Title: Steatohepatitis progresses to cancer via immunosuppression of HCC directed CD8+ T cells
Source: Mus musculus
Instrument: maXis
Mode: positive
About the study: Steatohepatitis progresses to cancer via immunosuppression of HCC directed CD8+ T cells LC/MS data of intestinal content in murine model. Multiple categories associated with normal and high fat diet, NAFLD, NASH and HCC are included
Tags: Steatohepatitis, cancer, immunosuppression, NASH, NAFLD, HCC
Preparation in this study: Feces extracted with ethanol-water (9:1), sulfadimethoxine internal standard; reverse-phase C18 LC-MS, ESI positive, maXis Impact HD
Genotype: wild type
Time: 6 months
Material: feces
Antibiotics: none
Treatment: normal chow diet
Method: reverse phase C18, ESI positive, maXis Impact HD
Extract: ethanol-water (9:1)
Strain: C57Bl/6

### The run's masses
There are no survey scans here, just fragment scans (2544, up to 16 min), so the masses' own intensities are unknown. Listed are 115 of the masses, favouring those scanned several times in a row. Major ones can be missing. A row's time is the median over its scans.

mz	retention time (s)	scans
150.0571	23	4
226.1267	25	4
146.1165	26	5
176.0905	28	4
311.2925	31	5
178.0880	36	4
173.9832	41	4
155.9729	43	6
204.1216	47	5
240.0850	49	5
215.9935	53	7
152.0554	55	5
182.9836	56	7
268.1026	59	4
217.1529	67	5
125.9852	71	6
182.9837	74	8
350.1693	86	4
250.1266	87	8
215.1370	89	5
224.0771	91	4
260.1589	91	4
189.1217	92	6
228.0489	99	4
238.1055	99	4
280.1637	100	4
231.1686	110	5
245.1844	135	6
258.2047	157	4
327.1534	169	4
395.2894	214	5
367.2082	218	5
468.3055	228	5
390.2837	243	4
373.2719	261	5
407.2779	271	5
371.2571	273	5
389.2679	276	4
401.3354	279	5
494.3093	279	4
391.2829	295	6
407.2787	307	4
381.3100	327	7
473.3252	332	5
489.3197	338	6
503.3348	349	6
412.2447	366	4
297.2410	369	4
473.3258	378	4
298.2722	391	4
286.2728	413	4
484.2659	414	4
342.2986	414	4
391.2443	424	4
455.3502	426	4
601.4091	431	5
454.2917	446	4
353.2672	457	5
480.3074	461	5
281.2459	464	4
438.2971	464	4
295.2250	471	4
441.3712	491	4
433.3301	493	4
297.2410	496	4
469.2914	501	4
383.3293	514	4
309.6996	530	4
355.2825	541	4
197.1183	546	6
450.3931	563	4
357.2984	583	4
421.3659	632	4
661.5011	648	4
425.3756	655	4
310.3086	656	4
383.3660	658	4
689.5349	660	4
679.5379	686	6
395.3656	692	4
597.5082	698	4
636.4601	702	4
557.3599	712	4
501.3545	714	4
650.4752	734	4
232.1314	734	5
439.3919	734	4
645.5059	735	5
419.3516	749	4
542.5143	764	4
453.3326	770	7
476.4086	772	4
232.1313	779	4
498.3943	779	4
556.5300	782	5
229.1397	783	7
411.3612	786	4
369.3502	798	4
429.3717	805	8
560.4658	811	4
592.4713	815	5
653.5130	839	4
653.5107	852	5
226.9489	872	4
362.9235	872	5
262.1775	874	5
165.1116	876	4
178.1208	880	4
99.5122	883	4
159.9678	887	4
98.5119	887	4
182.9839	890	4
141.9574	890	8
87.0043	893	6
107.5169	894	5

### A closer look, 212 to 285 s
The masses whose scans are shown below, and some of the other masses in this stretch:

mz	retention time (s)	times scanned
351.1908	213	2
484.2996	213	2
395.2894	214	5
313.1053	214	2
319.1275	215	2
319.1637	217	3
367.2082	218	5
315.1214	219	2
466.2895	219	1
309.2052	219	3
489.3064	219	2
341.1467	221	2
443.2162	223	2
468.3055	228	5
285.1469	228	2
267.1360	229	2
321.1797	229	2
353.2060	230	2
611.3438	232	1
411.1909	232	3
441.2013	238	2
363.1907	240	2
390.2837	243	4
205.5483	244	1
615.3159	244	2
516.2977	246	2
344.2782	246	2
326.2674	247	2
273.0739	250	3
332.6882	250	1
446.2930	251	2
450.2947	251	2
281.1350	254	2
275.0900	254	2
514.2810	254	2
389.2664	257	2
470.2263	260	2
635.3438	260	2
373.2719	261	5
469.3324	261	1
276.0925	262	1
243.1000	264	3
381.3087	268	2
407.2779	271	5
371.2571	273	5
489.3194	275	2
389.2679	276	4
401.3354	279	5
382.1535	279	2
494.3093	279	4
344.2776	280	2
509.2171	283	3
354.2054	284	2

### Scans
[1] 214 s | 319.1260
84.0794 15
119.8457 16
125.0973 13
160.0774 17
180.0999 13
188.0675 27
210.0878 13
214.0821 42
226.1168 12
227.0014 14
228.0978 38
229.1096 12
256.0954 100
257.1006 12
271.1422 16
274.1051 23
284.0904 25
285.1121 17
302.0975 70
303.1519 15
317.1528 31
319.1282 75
Ion formula probably C16H19N2O5+. A better scan would help confirm this.

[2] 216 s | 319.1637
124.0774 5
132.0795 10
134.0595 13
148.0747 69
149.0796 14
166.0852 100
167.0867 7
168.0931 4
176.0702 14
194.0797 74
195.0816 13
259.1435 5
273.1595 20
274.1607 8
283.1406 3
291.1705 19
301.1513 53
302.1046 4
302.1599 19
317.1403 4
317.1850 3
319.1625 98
Ion C17H23N2O4+, likely [M+H]+ of C17H22N2O4; structure open.
Peak assignments: 132.0795 C9H10N+ (C8H13NO4 lost) | 134.0595 C8H8NO+ (C9H15NO3 lost) | 148.0747 C9H10NO+ (C8H13NO3 lost) | 166.0852 C9H12NO2+ (C8H11NO2 lost) | 176.0702 C10H10NO2+ (C7H13NO2 lost) | 194.0797 C10H12NO3+ (C7H11NO lost) | 259.1435 C15H19N2O2+ (C2H4O2 lost) | 273.1595 C16H21N2O2+ (CH2O2 lost) | 291.1705 C16H23N2O3+ (CO lost) | 301.1513 C17H21N2O3+ (H2O lost) | 302.1599 C17H22N2O3+• | 319.1625 C17H23N2O4+ (precursor)

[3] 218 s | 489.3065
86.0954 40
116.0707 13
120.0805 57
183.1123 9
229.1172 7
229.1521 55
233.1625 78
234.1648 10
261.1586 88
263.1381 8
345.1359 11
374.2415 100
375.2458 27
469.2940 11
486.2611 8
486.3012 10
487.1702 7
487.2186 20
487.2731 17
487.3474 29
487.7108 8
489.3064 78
Ion C26H41N4O5+, likely [M+H]+ of C26H40N4O5; structure open. Class: Polypeptides.
Peak assignments: 86.0954 C5H12N+ | 116.0707 C5H10NO2+ | 120.0805 C8H10N+ | 183.1123 C9H15N2O2+ | 229.1172 C10H17N2O4+ | 229.1521 C11H21N2O3+ | 233.1625 C14H21N2O+ | 261.1586 C15H21N2O2+ | 263.1381 C14H19N2O3+ | 374.2415 C21H32N3O3+ (C5H9NO2 lost) | 489.3064 C26H41N4O5+ (precursor)

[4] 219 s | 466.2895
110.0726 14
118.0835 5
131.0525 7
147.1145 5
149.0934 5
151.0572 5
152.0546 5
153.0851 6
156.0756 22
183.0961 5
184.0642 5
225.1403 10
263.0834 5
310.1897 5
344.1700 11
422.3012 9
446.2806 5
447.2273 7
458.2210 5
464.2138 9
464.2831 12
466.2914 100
Precursor loses HF to 446.2806. No confident formula. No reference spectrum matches.

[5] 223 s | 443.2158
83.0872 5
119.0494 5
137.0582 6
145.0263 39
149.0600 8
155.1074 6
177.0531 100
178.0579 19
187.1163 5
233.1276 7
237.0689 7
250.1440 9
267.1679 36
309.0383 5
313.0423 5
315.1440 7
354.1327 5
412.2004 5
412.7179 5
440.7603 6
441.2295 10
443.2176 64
Composition C24H31N2O6+; not identified further.
Peak assignments: 119.0494 C8H7O+ | 137.0582 C8H9O2+ | 145.0263 C9H5O2+ | 177.0531 C10H9O3+ | 233.1276 C13H17N2O2+ | 267.1679 C14H23N2O3+ (C10H8O3 lost) | 354.1327 C20H20NO5+ (C4H11NO lost) | 443.2176 C24H31N2O6+ (precursor)

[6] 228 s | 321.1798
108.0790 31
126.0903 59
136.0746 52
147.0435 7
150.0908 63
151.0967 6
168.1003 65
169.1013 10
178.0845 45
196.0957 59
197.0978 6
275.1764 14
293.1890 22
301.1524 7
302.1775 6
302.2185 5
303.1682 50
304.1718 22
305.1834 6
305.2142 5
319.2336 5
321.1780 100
Ion C17H25N2O4+, likely [M+H]+ of C17H24N2O4; structure open.
Peak assignments: 108.0790 C7H10N+ | 126.0903 C7H12NO+ (C10H13NO3 lost) | 136.0746 C8H10NO+ (C9H15NO3 lost) | 147.0435 C9H7O2+ (C8H18N2O2 lost) | 150.0908 C9H12NO+ (C8H13NO3 lost) | 168.1003 C9H14NO2+ (C8H11NO2 lost) | 178.0845 C10H12NO2+ (C7H13NO2 lost) | 196.0957 C10H14NO3+ (C7H11NO lost) | 303.1682 C17H23N2O3+ (H2O lost) | 321.1780 C17H25N2O4+ (precursor)

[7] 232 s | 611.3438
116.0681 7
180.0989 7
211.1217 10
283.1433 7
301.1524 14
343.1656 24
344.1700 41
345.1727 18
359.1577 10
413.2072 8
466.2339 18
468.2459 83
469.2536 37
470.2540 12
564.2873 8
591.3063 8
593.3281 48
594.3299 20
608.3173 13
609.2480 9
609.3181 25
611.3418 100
Ion C33H47N4O7+, likely [M+H]+ of C33H46N4O7; structure open. Class: Tetrapyrroles and derivatives.
Peak assignments: 211.1217 C14H15N2+ | 283.1433 C17H19N2O2+ | 301.1524 C17H21N2O3+ | 343.1656 C24H23O2+ | 344.1700 C16H26NO7+ | 359.1577 C19H23N2O5+ | 413.2072 C23H29N2O5+ (C10H18N2O2 lost) | 468.2459 C26H34N3O5+ (C7H13NO2 lost) | 469.2536 C28H37O6+ (C5H10N4O lost) | 593.3281 C33H45N4O6+ (H2O lost) | 611.3418 C33H47N4O7+ (precursor)
Possible structures for C33H46N4O7 [M+H]+ (probability): CCC1C(C=C2NC(Cc3[nH]c(CC4NC(=O)C(C(C)O)=C4C)c(C)c3CCC(=O)O)=C(CCC(=O)O)C2C)NC(=O)C1C: 0.06 | CC=C1C(O)NC(Cc2[nH]c(C=c3[nH]c(=C(O)C4NC(=O)C(C)C4CC)c(C)c3CCC(=O)O)c(CCC(=O)O)c2C)C1C: 0.06 | not listed: 0.88

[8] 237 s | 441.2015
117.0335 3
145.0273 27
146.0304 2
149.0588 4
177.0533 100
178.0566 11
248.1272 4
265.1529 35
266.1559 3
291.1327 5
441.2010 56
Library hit: Diferuloyl putrescine; C24H28N2O6; [M+H]+; COc1cc(C=CC(=O)NCCCCNC(=O)C=Cc2ccc(O)c(OC)c2)ccc1O. Class: Phenols.
Peak assignments: 117.0335 C8H5O+ | 145.0273 C9H5O2+ | 149.0588 C9H9O2+ (*C=Cc1ccc(O)c(OC)c1) | 177.0533 C10H9O3+ feruloyl acylium | 248.1272 C14H18NO3+ (*CCCCNC(=O)C=Cc1ccc(O)c(OC)c1) | 265.1529 C14H21N2O3+ (*NCCCCNC(=O)C=Cc1ccc(O)c(OC)c1) | 441.2010 C24H29N2O6+ (precursor)

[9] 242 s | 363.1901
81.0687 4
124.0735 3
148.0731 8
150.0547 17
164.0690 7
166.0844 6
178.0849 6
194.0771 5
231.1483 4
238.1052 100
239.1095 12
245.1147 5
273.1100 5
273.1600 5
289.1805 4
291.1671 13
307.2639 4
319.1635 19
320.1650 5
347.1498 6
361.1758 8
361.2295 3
Ion formula probably C19H27N2O5+.
Peak assignments: 81.0687 C6H9+ | 150.0547 C8H8NO2+ | 164.0690 C9H10NO2+ (C10H17NO3 lost) | 166.0844 C9H12NO2+ (C10H15NO3 lost) | 178.0849 C10H12NO2+ (C9H15NO3 lost) | 231.1483 C14H19N2O+ (C5H8O4 lost) | 238.1052 C12H16NO4+ (C7H11NO lost) | 245.1147 C15H17O3+ (C4H10N2O2 lost) | 273.1100 C16H17O4+ (C3H10N2O lost) | 291.1671 C16H23N2O3+ (C3H4O2 lost) | 319.1635 C17H23N2O4+ (C2H4O lost)

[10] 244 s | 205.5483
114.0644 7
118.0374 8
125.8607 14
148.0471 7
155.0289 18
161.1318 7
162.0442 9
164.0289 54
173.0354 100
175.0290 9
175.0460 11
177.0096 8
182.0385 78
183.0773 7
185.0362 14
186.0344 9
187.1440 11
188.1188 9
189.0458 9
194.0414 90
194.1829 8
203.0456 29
No confident formula. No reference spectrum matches.

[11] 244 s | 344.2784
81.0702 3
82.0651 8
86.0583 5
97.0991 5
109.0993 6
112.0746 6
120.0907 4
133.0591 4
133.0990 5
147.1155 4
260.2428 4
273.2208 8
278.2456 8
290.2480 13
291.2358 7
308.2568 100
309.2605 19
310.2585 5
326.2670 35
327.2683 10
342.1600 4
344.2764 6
Composition C19H38NO4+; not identified further.
Peak assignments: 82.0651 C5H8N+ | 86.0583 C4H8NO+ | 109.0993 C8H13+ | 112.0746 C6H10NO+ | 147.1155 C11H15+ | 273.2208 C19H29O+ | 278.2456 C18H32NO+ | 290.2480 C19H32NO+ (3 H2O lost) | 308.2568 C19H34NO2+ (2 H2O lost) | 326.2670 C19H36NO3+ (H2O lost) | 344.2764 C19H38NO4+ (precursor)

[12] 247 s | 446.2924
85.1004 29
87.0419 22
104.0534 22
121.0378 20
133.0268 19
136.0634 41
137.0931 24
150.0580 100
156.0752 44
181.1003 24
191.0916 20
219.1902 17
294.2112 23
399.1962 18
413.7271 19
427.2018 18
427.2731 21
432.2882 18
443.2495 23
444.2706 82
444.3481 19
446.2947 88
Fragments with one fitting formula: 85.1004 C6H13+. No confident formula. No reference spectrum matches.

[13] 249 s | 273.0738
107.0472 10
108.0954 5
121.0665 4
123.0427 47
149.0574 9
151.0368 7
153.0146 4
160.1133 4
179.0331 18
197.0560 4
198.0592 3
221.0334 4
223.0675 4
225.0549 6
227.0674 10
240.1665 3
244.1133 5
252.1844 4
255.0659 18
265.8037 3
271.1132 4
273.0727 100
Composition C15H13O5+; not identified further.
Peak assignments: 107.0472 C7H7O+ (C8H6O4 lost) | 123.0427 C7H7O2+ (C8H6O3 lost) | 151.0368 C8H7O3+ (C7H6O2 lost) | 179.0331 C9H7O4+ (C6H6O lost) | 227.0674 C14H11O3+ (CH2O2 lost) | 273.0727 C15H13O5+ (precursor)

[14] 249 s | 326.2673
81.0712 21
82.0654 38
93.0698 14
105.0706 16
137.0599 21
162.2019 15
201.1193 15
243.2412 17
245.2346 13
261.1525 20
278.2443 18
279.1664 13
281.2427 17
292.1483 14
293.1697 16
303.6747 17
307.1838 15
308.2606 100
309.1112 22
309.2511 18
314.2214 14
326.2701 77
Fragments with one fitting formula: 93.0698 C7H9+, 82.0654 C5H8N+. No confident formula. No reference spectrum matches.

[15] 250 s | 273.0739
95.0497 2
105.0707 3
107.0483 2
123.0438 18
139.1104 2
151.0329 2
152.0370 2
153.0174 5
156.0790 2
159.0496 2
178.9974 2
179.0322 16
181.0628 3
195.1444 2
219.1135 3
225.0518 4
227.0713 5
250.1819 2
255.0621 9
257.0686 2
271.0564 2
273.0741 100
Ion C15H13O5+, likely [M+H]+ of C15H12O5; structure open.
Peak assignments: 95.0497 C6H7O+ (C9H6O4 lost) | 107.0483 C7H7O+ (C8H6O4 lost) | 123.0438 C7H7O2+ (C8H6O3 lost) | 153.0174 C7H5O4+ (C8H8O lost) | 179.0322 C9H7O4+ (C6H6O lost) | 181.0628 C13H9O+ (C2H4O4 lost) | 225.0518 C14H9O3+ (CH4O2 lost) | 255.0621 C15H11O4+ (H2O lost) | 273.0741 C15H13O5+ (precursor)

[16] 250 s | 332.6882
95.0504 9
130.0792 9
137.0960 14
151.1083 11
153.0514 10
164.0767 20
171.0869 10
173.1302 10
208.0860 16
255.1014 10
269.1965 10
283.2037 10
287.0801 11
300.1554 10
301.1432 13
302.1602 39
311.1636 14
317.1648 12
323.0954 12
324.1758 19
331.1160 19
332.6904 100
No confident formula. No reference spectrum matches.

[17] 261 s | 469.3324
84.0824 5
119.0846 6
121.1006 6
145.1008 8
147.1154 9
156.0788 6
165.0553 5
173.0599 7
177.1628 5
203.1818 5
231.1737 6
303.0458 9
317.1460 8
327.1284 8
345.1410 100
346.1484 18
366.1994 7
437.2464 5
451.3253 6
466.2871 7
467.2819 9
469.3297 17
Fragments with one fitting formula: 147.1154 C11H15+, 145.1008 C11H13+, 121.1006 C9H13+, 119.0846 C9H11+. No confident formula. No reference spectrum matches.

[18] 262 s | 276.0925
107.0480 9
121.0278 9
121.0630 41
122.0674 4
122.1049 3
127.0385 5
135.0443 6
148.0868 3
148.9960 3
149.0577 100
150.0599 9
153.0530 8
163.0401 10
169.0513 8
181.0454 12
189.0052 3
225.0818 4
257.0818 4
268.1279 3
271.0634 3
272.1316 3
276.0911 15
Ion formula probably C15H15O5+. What was isolated is the M+1 isotope of that ion.

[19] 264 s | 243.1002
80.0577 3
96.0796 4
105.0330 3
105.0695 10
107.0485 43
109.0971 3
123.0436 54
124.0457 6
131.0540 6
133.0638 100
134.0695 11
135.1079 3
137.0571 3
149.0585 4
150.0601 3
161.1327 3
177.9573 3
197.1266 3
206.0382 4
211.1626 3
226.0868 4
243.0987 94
Formula C15H14O3, ion [M+H]+. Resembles Equol (Oc1ccc(C2COc3cc(O)ccc3C2)cc1) but not peak for peak; possibly an isomer. Compound class: Phenylpropanoids and polyketides / Isoflavonoids.
Peak assignments: 105.0695 C8H9+ (C7H6O3 lost) | 107.0485 C7H7O+ (C8H8O2 lost) | 123.0436 C7H7O2+ (C8H8O lost) | 133.0638 C9H9O+ (C6H6O2 lost) | 149.0585 C9H9O2+ (C6H6O lost) | 243.0987 C15H15O3+ (precursor)

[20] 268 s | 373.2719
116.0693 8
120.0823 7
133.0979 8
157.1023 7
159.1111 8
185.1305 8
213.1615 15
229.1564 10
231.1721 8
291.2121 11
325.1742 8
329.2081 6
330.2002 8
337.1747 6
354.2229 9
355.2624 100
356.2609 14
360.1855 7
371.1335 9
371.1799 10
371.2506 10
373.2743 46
Composition C24H37O3+; not identified further. Class: Steroids and steroid derivatives.
Peak assignments: 185.1305 C14H17+ (C10H20O3 lost) | 213.1615 C16H21+ (C8H16O3 lost) | 229.1564 C16H21O+ (C8H16O2 lost) | 231.1721 C16H23O+ (C8H14O2 lost) | 329.2081 C21H29O3+ (C3H8 lost) | 355.2624 C24H35O2+ (H2O lost) | 373.2743 C24H37O3+ (precursor)

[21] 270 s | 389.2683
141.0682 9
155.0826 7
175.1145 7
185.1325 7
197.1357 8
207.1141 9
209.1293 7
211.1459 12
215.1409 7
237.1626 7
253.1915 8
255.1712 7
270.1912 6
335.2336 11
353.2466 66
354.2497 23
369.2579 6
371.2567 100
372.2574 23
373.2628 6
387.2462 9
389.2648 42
Composition C24H37O4+; not identified further. Class: Steroids and steroid derivatives.
Peak assignments: 141.0682 C11H9+ | 185.1325 C14H17+ | 207.1141 C16H15+ | 211.1459 C16H19+ (C8H18O4 lost) | 215.1409 C15H19O+ (C9H18O3 lost) | 253.1915 C19H25+ (C5H12O4 lost) | 255.1712 C18H23O+ (C6H14O3 lost) | 335.2336 C24H31O+ (3 H2O lost) | 353.2466 C24H33O2+ (2 H2O lost) | 371.2567 C24H35O3+ (H2O lost) | 389.2648 C24H37O4+ (precursor)
Possible structures (probability): 3beta-Hydroxy-11-oxo-5beta-chol-8-en-24-oic Acid, CC(CCC(=O)O)C1CCC2C3=C(C(=O)CC21C)C1(C)CCC(O)CC1CC3 as [M+H]+: 0.04 | 3,12-Diketocholanic acid, CC(CCC(=O)O)C1CCC2C3CCC4CC(=O)CCC4(C)C3CC(=O)C12C as [M+H]+: 0.04 | 3beta,7alpha,12alpha-Trihydroxychol-5-en-24-oic Acid, CC(CCC(=O)O)C1CCC2C3C(O)C=C4CC(O)CCC4(C)C3CC(O)C12C as [M+H-H2O]+: 0.03 | not listed: 0.89

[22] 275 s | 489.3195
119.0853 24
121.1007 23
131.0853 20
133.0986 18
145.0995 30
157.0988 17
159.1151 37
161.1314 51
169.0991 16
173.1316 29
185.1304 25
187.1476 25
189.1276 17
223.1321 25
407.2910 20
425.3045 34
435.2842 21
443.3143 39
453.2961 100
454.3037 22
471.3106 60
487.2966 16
Composition C29H45O6+; not identified further.
Peak assignments: 119.0853 C9H11+ | 121.1007 C9H13+ | 131.0853 C10H11+ | 145.0995 C11H13+ | 159.1151 C12H15+ | 161.1314 C12H17+ | 169.0991 C13H13+ | 173.1316 C13H17+ | 185.1304 C14H17+ | 187.1476 C14H19+ | 223.1321 C13H19O3+ | 407.2910 C28H39O2+ | 425.3045 C28H41O3+ (CH2O2 + H2O lost) | 435.2842 C29H39O3+ (3 H2O lost) | 443.3143 C28H43O4+ (CH2O2 lost) | 453.2961 C29H41O4+ (2 H2O lost) | 454.3037 C29H42O4+• | 471.3106 C29H43O5+ (H2O lost)
Possible structures for C29H44O6 [M+H]+ (probability): CC1(C)CCC2(C(=O)O)CCC3=C(CCC4C3(C)CCC3C4(C)CC(O)C(O)C3(C)C(=O)O)C2C1: 0.12 | not listed: 0.88

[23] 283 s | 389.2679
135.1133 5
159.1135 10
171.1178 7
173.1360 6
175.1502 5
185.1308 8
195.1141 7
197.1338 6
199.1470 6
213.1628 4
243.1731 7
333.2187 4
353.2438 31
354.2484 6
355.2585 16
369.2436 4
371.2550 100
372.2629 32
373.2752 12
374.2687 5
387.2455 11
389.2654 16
Composition C24H37O4+; not identified further. Class: Steroids and steroid derivatives.
Peak assignments: 185.1308 C14H17+ | 195.1141 C15H15+ | 199.1470 C15H19+ (C9H18O4 lost) | 213.1628 C16H21+ (C8H16O4 lost) | 243.1731 C17H23O+ (C7H14O3 lost) | 353.2438 C24H33O2+ (2 H2O lost) | 371.2550 C24H35O3+ (H2O lost) | 372.2629 C24H36O3+• | 389.2654 C24H37O4+ (precursor)
Possible structures for C24H36O4 [M+H]+ (probability): 3,12-Diketocholanic acid, CC(CCC(=O)O)C1CCC2C3CCC4CC(=O)CCC4(C)C3CC(=O)C12C: 0.19 | 3,11-Dioxo-5beta-cholan-24-oic Acid, CC(CCC(=O)O)C1CCC2C3CCC4CC(=O)CCC4(C)C3C(=O)CC12C: 0.05 | not listed: 0.76

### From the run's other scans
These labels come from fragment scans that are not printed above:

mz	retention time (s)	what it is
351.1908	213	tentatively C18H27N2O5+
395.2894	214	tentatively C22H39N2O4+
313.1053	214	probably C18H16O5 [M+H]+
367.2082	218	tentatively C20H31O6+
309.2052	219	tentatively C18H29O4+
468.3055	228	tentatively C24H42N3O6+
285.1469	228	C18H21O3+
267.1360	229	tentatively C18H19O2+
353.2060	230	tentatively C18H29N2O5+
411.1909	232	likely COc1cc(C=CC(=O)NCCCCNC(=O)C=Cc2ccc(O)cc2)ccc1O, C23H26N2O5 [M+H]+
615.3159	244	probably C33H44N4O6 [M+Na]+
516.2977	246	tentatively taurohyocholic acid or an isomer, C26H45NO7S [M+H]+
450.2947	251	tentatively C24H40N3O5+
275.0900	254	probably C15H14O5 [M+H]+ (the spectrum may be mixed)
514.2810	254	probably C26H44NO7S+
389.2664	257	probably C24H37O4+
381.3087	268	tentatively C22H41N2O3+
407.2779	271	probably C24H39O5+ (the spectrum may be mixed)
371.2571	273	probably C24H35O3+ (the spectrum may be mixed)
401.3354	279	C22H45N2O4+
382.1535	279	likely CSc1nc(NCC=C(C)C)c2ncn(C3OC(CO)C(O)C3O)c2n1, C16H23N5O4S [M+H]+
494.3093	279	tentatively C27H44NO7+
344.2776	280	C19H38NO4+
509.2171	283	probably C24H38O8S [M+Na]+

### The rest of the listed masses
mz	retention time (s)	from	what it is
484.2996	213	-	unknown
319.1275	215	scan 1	tentatively C16H19N2O5+
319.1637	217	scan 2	probably C17H22N2O4 [M+H]+
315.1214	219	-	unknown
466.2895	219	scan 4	unknown
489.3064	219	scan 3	probably C26H40N4O5 [M+H]+
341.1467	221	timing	probably [M+Na]+ of the molecule that gives 319.1637 (C17H22N2O4)
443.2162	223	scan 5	C24H31N2O6+
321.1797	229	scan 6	probably C17H24N2O4 [M+H]+
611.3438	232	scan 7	probably C33H46N4O7 [M+H]+
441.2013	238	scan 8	putatively Diferuloyl putrescine, C24H28N2O6 [M+H]+
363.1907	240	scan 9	tentatively C19H27N2O5+
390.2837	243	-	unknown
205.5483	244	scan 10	unknown
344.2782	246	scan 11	C19H38NO4+
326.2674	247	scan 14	unknown
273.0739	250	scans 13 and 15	probably C15H12O5 [M+H]+
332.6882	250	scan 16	unknown
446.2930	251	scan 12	unknown
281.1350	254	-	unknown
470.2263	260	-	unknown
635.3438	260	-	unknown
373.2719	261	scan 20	C24H37O3+
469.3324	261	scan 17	unknown
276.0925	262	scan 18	perhaps an isotope peak of C15H15O5+
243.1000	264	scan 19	tentatively Equol or an isomer, C15H14O3 [M+H]+
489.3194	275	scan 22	C29H45O6+
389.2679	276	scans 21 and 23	C24H37O4+
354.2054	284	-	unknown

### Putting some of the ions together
- At 217 s, 2 masses probably come from one molecule, C17H22N2O4: 319.1637 [M+H]+ and 341.1467 [M+Na]+.